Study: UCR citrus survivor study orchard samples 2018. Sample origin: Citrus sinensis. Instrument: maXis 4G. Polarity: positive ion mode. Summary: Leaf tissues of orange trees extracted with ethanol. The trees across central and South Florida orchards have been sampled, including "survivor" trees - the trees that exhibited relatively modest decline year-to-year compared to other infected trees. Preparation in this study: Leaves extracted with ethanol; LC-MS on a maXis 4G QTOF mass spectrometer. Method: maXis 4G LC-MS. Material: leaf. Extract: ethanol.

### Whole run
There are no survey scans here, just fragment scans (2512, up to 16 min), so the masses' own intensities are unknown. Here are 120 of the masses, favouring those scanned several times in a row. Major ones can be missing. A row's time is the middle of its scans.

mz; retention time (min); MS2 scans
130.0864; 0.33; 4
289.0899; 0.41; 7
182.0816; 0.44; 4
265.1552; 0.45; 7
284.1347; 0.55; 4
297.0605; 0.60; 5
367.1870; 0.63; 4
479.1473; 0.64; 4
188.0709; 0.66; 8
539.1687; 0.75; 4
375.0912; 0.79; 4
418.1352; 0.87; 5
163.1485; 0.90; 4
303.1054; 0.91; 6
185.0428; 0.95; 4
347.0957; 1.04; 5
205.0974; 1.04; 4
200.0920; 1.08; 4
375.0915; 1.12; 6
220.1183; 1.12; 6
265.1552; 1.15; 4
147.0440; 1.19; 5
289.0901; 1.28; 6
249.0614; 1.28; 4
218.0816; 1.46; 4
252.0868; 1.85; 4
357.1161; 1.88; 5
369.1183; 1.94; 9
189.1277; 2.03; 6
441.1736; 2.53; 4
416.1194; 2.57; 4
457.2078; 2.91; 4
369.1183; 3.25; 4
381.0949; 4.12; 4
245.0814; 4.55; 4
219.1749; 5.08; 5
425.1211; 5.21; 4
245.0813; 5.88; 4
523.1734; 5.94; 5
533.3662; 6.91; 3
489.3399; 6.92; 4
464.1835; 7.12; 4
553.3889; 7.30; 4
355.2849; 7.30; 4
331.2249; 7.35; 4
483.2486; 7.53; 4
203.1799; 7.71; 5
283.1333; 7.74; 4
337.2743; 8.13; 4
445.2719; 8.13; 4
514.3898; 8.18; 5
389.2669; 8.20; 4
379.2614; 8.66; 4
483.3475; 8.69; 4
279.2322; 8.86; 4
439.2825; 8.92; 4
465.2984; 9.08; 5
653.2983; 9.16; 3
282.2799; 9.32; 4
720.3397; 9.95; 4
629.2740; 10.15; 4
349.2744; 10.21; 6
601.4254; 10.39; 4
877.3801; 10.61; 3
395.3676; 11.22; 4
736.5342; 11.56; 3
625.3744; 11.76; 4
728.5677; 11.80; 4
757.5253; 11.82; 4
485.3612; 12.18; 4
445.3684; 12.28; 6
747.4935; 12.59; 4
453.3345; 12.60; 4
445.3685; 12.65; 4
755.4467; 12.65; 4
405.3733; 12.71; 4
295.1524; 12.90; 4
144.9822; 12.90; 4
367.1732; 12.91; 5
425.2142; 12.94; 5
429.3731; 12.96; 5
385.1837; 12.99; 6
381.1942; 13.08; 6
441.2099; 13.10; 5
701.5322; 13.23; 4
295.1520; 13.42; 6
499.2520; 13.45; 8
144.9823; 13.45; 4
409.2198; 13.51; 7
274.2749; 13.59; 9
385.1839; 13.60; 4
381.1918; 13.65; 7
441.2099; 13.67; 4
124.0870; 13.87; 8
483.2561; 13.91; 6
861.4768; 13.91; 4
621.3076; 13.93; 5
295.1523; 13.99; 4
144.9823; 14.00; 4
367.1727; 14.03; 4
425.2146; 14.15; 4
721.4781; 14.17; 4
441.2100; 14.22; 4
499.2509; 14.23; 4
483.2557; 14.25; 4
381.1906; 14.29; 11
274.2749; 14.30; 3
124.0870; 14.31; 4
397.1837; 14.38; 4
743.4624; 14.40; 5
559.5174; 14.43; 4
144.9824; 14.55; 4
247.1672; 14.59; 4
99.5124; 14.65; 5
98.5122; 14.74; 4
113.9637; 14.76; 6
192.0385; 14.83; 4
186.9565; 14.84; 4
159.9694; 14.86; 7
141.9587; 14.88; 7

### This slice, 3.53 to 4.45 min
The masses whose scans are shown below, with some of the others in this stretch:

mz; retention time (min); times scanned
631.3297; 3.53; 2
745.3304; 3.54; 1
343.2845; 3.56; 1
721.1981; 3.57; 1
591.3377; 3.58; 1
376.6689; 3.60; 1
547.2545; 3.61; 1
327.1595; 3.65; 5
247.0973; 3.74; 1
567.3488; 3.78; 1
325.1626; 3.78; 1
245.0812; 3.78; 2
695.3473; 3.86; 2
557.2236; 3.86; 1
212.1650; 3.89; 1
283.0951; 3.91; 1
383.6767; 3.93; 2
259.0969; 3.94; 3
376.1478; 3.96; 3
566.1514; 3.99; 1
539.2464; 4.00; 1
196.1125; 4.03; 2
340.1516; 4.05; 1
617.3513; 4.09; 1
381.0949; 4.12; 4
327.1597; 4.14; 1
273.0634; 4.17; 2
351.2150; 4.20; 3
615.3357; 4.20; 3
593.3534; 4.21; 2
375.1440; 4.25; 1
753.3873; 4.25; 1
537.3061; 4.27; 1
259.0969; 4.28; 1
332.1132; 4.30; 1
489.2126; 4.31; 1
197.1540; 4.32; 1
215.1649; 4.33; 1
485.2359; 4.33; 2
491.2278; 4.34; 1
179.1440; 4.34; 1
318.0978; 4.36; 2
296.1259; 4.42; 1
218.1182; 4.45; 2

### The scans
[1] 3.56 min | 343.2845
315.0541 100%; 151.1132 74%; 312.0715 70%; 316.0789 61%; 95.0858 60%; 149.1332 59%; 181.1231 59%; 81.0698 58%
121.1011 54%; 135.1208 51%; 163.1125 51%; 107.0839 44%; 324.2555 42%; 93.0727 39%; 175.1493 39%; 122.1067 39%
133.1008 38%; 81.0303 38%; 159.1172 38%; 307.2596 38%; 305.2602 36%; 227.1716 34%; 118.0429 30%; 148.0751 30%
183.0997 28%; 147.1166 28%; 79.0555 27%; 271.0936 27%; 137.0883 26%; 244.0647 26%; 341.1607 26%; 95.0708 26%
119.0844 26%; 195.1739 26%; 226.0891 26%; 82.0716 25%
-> Ion formula probably C20H39O4+. Some main peaks are unassigned, so the spectrum may be mixed.

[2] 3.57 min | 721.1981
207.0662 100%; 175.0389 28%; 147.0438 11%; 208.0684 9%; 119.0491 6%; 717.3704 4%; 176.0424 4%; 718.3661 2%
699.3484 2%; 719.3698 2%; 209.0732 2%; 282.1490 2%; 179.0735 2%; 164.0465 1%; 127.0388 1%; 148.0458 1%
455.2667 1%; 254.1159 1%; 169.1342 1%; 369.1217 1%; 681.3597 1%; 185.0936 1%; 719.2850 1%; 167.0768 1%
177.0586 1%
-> Ion formula probably C33H37O18+.
Assigned peaks: 119.0491 = C8H7O+; 147.0438 = C9H7O2+; 175.0389 = C10H7O3+; 207.0662 = C11H11O4+

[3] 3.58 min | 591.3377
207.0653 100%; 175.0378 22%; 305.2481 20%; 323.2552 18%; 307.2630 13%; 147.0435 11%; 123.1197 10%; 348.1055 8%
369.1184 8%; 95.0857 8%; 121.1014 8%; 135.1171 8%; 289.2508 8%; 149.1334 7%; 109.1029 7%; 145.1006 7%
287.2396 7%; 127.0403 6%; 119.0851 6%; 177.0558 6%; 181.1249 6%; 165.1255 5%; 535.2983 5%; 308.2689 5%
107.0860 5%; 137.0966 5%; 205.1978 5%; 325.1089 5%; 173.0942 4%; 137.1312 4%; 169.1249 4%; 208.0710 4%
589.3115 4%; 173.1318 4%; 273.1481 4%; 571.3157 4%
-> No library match. No formula scored well. Low-mass fragments fit 135.1171 C10H15+, 121.1014 C9H13+, 95.0857 C7H11+.

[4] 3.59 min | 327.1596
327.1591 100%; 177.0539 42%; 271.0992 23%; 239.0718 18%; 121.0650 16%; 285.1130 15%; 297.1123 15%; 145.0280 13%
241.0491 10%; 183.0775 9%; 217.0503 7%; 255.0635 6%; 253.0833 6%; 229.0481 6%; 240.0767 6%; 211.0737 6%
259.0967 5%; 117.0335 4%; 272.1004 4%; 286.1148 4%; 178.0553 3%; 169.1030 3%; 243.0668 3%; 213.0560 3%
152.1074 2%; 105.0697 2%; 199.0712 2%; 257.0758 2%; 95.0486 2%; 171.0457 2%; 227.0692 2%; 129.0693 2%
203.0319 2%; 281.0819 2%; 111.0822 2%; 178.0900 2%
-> Likely formula C20H22O4 ([M+H]+, ion C20H23O4+).
Possible structures for C20H22O4 [M+H]+ (probability): C=CC(C)(C)c1c(OC)c2c(c3ccc(=O)oc13)OC(C)(C)C=C2 7%; Dentatin, C=CC(C)(C)c1c2c(c(OC)c3ccc(=O)oc13)C=CC(C)(C)O2 7%; none of these 86%
Assigned peaks: 95.0486 = C6H7O+; 105.0697 = C8H9+; 117.0335 = C8H5O+; 121.0650 = C8H9O+; 129.0693 = C10H9+; 145.0280 = C9H5O2+; 177.0539 = C10H9O3+; 217.0503 = C12H9O4+; 241.0491 = C14H9O4+; 259.0967 = C15H15O4+; 285.1130 = C17H17O4+; 297.1123 = C18H17O4+; 327.1591 = precursor

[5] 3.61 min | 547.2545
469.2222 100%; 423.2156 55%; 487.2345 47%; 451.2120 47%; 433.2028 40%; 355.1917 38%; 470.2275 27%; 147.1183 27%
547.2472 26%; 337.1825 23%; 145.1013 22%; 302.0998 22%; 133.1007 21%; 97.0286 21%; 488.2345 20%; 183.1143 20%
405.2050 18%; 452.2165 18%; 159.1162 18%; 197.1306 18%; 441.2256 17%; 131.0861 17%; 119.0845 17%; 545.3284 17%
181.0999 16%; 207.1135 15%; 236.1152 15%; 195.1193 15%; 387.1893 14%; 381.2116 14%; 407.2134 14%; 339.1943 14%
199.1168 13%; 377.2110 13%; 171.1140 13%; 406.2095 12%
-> The ion is C29H39O10+.
Assigned peaks: 97.0286 = C5H5O2+; 131.0861 = C10H11+; 133.1007 = C10H13+; 145.1013 = C11H13+; 159.1162 = C12H15+; 302.0998 = C13H18O8+•; 355.1917 = C22H27O4+; 377.2110 = C25H29O3+; 381.2116 = C17H33O9+; 405.2050 = C26H29O4+; 423.2156 = C26H31O5+; 433.2028 = C27H29O5+; 451.2120 = C27H31O6+; 469.2222 = C27H33O7+; 487.2345 = C27H35O8+

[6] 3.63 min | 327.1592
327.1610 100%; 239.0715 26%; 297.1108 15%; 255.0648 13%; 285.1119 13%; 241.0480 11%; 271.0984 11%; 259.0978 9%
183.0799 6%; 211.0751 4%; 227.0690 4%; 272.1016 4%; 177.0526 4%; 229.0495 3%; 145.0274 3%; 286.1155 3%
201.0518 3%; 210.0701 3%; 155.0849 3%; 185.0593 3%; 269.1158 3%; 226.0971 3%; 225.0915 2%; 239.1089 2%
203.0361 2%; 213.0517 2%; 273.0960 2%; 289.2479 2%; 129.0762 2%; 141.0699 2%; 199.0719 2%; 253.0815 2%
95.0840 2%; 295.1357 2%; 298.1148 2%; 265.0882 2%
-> Likely formula C20H22O4 ([M+H]+, ion C20H23O4+).
Possible structures for C20H22O4 [M+H]+ (probability): Dentatin, C=CC(C)(C)c1c2c(c(OC)c3ccc(=O)oc13)C=CC(C)(C)O2 29%; C=CC(C)(C)c1c(OC)c2c(c3ccc(=O)oc13)OC(C)(C)C=C2 17%; none of these 54%
Assigned peaks: 141.0699 = C11H9+; 155.0849 = C12H11+; 183.0799 = C13H11O+; 185.0593 = C12H9O2+; 211.0751 = C14H11O2+; 225.0915 = C15H13O2+; 229.0495 = C13H9O4+; 239.0715 = C15H11O3+; 255.0648 = C15H11O4+; 285.1119 = C17H17O4+; 327.1610 = precursor

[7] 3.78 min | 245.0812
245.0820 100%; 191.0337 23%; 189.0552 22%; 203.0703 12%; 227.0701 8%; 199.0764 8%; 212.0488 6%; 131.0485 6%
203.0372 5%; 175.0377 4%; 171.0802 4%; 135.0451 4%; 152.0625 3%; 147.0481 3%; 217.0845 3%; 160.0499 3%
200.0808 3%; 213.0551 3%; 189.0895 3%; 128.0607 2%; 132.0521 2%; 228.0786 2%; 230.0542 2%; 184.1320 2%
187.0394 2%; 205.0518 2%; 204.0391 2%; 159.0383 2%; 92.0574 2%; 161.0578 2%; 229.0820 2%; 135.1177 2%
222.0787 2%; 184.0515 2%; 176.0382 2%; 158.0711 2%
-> The ion is C14H13O4+. Class: Coumarins and derivatives.
Assigned peaks: 131.0485 = C9H7O+; 135.0451 = C8H7O2+; 152.0625 = C12H8+•; 171.0802 = C12H11O+; 187.0394 = C11H7O3+; 189.0552 = C11H9O3+; 191.0337 = C10H7O4+; 199.0764 = C13H11O2+; 203.0703 = C12H11O3+; 227.0701 = C14H11O3+; 228.0786 = C14H12O3+•; 245.0820 = precursor

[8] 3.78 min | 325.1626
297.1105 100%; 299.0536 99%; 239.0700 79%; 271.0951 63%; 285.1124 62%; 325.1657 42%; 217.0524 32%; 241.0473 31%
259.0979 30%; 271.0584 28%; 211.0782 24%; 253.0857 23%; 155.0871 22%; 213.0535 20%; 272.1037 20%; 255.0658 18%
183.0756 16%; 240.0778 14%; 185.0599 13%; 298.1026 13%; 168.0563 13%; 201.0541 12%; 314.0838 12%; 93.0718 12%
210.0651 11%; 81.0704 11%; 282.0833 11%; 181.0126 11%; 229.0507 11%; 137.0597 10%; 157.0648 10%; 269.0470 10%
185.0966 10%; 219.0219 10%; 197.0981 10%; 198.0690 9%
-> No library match. No formula scored well. Low-mass fragments fit 81.0704 C6H9+.

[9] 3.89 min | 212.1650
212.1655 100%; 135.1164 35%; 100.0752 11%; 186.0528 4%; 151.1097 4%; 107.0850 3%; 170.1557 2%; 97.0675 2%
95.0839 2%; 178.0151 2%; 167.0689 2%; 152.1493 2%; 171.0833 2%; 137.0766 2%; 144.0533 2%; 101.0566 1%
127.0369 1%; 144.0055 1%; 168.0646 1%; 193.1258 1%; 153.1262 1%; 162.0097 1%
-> The ion is C12H22NO2+.
Assigned peaks: 100.0752 = C5H10NO+; 107.0850 = C8H11+; 135.1164 = C10H15+; 212.1655 = precursor

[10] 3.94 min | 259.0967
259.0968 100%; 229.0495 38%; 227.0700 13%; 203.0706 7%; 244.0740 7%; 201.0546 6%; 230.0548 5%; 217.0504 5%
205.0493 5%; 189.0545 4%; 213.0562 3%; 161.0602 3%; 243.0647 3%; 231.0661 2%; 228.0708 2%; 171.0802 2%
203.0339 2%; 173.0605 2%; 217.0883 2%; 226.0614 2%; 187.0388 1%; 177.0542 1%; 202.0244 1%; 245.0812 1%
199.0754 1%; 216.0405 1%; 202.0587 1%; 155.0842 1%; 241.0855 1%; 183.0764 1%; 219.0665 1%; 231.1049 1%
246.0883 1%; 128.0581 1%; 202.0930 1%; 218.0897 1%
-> Likely formula C15H14O4 ([M+H]+, ion C15H15O4+). Class: Coumarins and derivatives.
Possible structures for C15H14O4 [M+H]+ (probability): Xanthoxyletin, COc1c2c(cc3oc(=O)ccc13)OC(C)(C)C=C2 24%; 5-Methoxyseselin, COc1cc2c(c3oc(=O)ccc13)C=CC(C)(C)O2 7%; none of these 69%
Assigned peaks: 161.0602 = C10H9O2+; 171.0802 = C12H11O+; 173.0605 = C11H9O2+; 189.0545 = C11H9O3+; 201.0546 = C12H9O3+; 203.0339 = C11H7O4+; 203.0706 = C12H11O3+; 205.0493 = C11H9O4+; 217.0504 = C12H9O4+; 227.0700 = C14H11O3+; 229.0495 = C13H9O4+; 231.0661 = C13H11O4+; 243.0647 = C14H11O4+; 244.0740 = C14H12O4+•; 259.0968 = precursor

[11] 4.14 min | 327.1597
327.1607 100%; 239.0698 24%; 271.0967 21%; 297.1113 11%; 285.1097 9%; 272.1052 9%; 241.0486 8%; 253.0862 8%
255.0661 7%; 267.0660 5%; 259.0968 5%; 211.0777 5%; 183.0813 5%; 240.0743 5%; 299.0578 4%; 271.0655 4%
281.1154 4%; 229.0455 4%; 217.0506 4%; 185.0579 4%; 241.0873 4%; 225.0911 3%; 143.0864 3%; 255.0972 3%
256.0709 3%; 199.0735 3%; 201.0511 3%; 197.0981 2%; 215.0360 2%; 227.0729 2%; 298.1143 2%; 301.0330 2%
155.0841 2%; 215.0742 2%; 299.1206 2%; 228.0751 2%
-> Likely formula C20H22O4 ([M+H]+, ion C20H23O4+).
Possible structures for C20H22O4 [M+H]+ (probability): Dentatin, C=CC(C)(C)c1c2c(c(OC)c3ccc(=O)oc13)C=CC(C)(C)O2 29%; C=CC(C)(C)c1c(OC)c2c(c3ccc(=O)oc13)OC(C)(C)C=C2 17%; none of these 54%
Assigned peaks: 143.0864 = C11H11+; 183.0813 = C13H11O+; 217.0506 = C12H9O4+; 225.0911 = C15H13O2+; 239.0698 = C15H11O3+; 253.0862 = C16H13O3+; 255.0661 = C15H11O4+; 259.0968 = C15H15O4+; 271.0967 = C16H15O4+; 272.1052 = C16H16O4+•; 327.1607 = precursor

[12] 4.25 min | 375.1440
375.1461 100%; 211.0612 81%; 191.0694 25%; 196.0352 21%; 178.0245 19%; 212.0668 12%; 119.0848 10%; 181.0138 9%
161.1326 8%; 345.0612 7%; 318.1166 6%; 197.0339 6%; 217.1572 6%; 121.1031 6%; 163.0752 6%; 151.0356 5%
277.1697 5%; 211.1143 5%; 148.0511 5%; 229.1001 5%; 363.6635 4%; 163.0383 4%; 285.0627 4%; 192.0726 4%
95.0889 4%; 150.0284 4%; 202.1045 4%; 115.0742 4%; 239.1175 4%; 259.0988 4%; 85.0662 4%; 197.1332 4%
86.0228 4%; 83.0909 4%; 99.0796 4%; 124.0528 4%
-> Likely formula C20H22O7 ([M+H]+, ion C20H23O7+).
Possible structures for C20H22O7 [M+H]+ (probability): COc1ccc(C=CC(=O)c2c(O)cc(OC)c(OC)c2OC)cc1OC 21%; COc1ccc(C=CC(=O)c2c(O)cc(OC)c(OC)c2OC)c(OC)c1 9%; 3',4',5,7,8-Pentamethoxyflavanone, COc1ccc(C2CC(=O)c3c(OC)cc(OC)c(OC)c3O2)cc1OC 5%; COc1ccc(OC)c(C=CC(=O)c2c(OC)cc(OC)c(OC)c2O)c1 4%; 5,6,7,3',4'-Pentamethoxyflavanone, COc1ccc(C2CC(=O)c3c(cc(OC)c(OC)c3OC)O2)cc1OC 4%; none of these 57%
Assigned peaks: 99.0796 = C6H11O+; 119.0848 = C9H11+; 161.1326 = C12H17+; 163.0383 = C9H7O3+; 163.0752 = C10H11O2+; 181.0138 = C8H5O5+; 197.1332 = C15H17+; 211.0612 = C10H11O5+; 375.1461 = precursor

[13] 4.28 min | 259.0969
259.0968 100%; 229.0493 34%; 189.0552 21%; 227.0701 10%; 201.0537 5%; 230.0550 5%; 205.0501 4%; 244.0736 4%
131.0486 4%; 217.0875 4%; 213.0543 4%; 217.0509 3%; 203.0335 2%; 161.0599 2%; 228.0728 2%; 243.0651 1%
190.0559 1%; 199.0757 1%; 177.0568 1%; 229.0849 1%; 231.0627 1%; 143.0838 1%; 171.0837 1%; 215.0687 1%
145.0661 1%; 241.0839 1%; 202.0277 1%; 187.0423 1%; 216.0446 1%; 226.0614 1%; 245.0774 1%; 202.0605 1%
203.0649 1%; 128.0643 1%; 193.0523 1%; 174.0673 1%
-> The ion is C15H15O4+. Class: Coumarins and derivatives.
Assigned peaks: 131.0486 = C9H7O+; 161.0599 = C10H9O2+; 189.0552 = C11H9O3+; 199.0757 = C13H11O2+; 203.0335 = C11H7O4+; 205.0501 = C11H9O4+; 213.0543 = C13H9O3+; 227.0701 = C14H11O3+; 229.0493 = C13H9O4+; 243.0651 = C14H11O4+; 244.0736 = C14H12O4+•; 259.0968 = precursor

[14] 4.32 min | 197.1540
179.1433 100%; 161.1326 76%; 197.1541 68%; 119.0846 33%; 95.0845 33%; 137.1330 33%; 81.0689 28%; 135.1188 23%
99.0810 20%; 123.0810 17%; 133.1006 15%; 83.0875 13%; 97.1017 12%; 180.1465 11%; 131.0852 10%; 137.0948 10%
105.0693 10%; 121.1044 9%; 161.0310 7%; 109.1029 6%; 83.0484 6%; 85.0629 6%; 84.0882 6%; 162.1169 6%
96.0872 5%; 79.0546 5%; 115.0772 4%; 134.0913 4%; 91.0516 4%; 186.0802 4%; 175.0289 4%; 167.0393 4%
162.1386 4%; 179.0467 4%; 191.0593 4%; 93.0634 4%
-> The ion is C12H21O2+.
Assigned peaks: 79.0546 = C6H7+; 83.0484 = C5H7O+; 97.1017 = C7H13+; 99.0810 = C6H11O+; 105.0693 = C8H9+; 123.0810 = C8H11O+; 131.0852 = C10H11+; 133.1006 = C10H13+; 137.1330 = C10H17+; 161.1326 = C12H17+; 179.1433 = C12H19O+; 197.1541 = precursor

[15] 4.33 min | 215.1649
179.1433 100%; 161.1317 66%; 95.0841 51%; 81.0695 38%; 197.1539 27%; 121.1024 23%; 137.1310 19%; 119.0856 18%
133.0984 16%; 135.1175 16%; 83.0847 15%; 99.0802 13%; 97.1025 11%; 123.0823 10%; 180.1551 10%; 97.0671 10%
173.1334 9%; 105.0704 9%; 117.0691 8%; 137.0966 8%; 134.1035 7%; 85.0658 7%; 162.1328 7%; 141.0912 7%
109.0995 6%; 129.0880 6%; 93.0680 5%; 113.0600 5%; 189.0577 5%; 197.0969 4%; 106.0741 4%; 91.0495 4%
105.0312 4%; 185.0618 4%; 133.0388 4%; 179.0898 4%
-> The ion is C12H23O3+. This ion alone may not settle the call.
Assigned peaks: 81.0695 = C6H9+; 83.0847 = C6H11+; 85.0658 = C5H9O+; 99.0802 = C6H11O+; 105.0704 = C8H9+; 113.0600 = C6H9O2+; 117.0691 = C9H9+; 119.0856 = C9H11+; 135.1175 = C10H15+; 137.0966 = C9H13O+; 141.0912 = C8H13O2+; 161.1317 = C12H17+; 179.1433 = C12H19O+; 197.1539 = C12H21O2+

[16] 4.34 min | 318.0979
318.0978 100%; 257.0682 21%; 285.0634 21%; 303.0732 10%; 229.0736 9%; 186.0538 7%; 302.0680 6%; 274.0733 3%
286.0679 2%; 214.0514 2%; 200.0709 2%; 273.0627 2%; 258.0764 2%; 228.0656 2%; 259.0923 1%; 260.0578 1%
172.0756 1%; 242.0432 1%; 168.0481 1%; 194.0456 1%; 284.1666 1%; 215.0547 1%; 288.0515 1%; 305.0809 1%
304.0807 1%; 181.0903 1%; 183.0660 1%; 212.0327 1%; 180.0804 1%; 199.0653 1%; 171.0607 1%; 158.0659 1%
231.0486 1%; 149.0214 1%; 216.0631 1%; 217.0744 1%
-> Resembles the [M+H]+ spectrum of 2-hydroxy-1,3-dimethoxy-10-methylacridin-9-one (COc1cc2c(c(OC)c1O)c(=O)c1ccccc1n2C, m/z 286.1074); the precursor differs by +O2. Likely C16H15NO6, observed as [M+H]+. Reads as two more oxygens. The scaffold is a hypothesis.
Assigned peaks: 180.0804 = C13H10N+; 183.0660 = C9H11O4+; 200.0709 = C12H10NO2+; 228.0656 = C13H10NO3+; 229.0736 = C13H11NO3+•; 257.0682 = C14H11NO4+•; 258.0764 = C14H12NO4+; 285.0634 = C15H11NO5+•; 288.0515 = C14H10NO6+; 303.0732 = C15H13NO6+•; 318.0978 = precursor

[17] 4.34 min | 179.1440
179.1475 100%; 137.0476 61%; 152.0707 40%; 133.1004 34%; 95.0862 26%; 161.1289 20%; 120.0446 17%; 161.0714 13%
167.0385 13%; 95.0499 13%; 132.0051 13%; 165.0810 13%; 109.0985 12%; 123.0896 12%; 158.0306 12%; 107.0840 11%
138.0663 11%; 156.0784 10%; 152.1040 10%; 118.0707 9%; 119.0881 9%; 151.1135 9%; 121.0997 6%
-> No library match. No formula scored well. Precursor loses C2H4 to 151.1135. Low-mass fragments fit 95.0862 C7H11+.

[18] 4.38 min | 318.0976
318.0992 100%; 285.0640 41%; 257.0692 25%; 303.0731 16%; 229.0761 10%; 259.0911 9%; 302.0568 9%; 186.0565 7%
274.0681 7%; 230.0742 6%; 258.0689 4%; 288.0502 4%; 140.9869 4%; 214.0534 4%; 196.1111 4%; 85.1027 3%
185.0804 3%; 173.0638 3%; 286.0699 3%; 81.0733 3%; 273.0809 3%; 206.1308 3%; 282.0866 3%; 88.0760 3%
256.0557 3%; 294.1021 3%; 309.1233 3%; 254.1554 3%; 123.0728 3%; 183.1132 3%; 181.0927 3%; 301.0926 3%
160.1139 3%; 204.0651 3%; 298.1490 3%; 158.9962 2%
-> Likely formula C16H15NO6 ([M+H]+, ion C16H16NO6+). Class: Quinolines and derivatives.
Possible structures for C16H15NO6 [M+H]+ (probability): COc1ccc2c(=O)c3c(O)cc(OC)c(O)c3n(C)c2c1O 7%; buxifoliadine-H, COc1c(O)ccc2c(=O)c3c(O)cc(O)c(OC)c3n(C)c12 6%; COc1c(O)c(OC)c2c(=O)c3ccccc3n(C)c2c1OO 4%; 1,3,6-trihydroxy-2,5-dimethoxy-10-methylacridin-9-one, COc1c(O)cc2c(c1O)c(=O)c1ccc(O)c(OC)c1n2C 4%; none of these 79%
Assigned peaks: 88.0760 = C4H10NO+; 204.0651 = C11H10NO3+; 257.0692 = C14H11NO4+•; 285.0640 = C15H11NO5+•; 288.0502 = C14H10NO6+; 303.0731 = C15H13NO6+•; 318.0992 = precursor

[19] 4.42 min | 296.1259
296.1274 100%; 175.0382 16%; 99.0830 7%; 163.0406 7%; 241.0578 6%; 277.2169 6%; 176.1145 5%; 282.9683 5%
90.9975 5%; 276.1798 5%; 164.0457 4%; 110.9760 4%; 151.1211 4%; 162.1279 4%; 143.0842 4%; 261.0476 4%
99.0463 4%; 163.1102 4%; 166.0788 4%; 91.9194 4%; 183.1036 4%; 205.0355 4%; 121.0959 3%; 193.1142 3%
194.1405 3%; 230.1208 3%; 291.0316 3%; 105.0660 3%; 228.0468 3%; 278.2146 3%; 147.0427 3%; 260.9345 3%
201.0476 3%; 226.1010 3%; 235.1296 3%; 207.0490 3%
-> The ion is C16H19NNaO3+. This ion alone may not settle the call.

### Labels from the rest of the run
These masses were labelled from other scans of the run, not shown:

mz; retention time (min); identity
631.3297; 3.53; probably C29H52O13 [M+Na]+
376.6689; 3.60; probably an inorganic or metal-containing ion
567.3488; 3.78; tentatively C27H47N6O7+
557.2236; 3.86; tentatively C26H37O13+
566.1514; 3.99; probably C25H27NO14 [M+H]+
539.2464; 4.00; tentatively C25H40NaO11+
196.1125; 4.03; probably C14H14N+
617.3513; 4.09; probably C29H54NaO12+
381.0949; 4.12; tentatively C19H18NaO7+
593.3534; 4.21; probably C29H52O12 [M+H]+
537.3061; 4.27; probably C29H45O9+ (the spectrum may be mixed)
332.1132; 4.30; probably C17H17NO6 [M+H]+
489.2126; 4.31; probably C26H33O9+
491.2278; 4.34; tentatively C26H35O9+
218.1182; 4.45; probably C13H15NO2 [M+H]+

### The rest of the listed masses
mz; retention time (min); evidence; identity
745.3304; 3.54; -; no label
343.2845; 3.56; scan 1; tentatively C20H39O4+ (the spectrum may be mixed)
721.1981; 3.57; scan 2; tentatively C33H37O18+
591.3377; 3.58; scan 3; no label
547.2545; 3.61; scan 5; C29H39O10+
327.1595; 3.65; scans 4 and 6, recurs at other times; probably C20H22O4 [M+H]+ (perhaps background, or a peak's tail)
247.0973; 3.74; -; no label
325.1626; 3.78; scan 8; no label
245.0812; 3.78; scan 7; C14H13O4+
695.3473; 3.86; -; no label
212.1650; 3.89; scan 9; C12H22NO2+
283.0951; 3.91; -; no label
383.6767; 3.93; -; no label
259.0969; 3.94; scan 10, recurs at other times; probably C15H14O4 [M+H]+ (perhaps background, or a peak's tail)
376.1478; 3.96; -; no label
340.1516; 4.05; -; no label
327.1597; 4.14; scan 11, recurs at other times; probably C20H22O4 [M+H]+ (perhaps background, or a peak's tail)
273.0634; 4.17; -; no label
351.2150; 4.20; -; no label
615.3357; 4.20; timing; probably [M+Na]+ of the molecule that gives 593.3534 (C29H52O12)
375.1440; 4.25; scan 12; probably C20H22O7 [M+H]+
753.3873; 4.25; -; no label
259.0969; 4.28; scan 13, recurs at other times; C15H15O4+ (perhaps background, or a peak's tail)
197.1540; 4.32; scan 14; C12H21O2+
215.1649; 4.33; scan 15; probably C12H23O3+
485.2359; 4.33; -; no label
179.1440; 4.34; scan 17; no label
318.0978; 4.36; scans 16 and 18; probably C16H15NO6 [M+H]+
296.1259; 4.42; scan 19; probably C16H19NNaO3+

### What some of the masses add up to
- At 4.21 min, 2 masses probably come from one molecule, C29H52O12: 593.3534 [M+H]+ and 615.3357 [M+Na]+.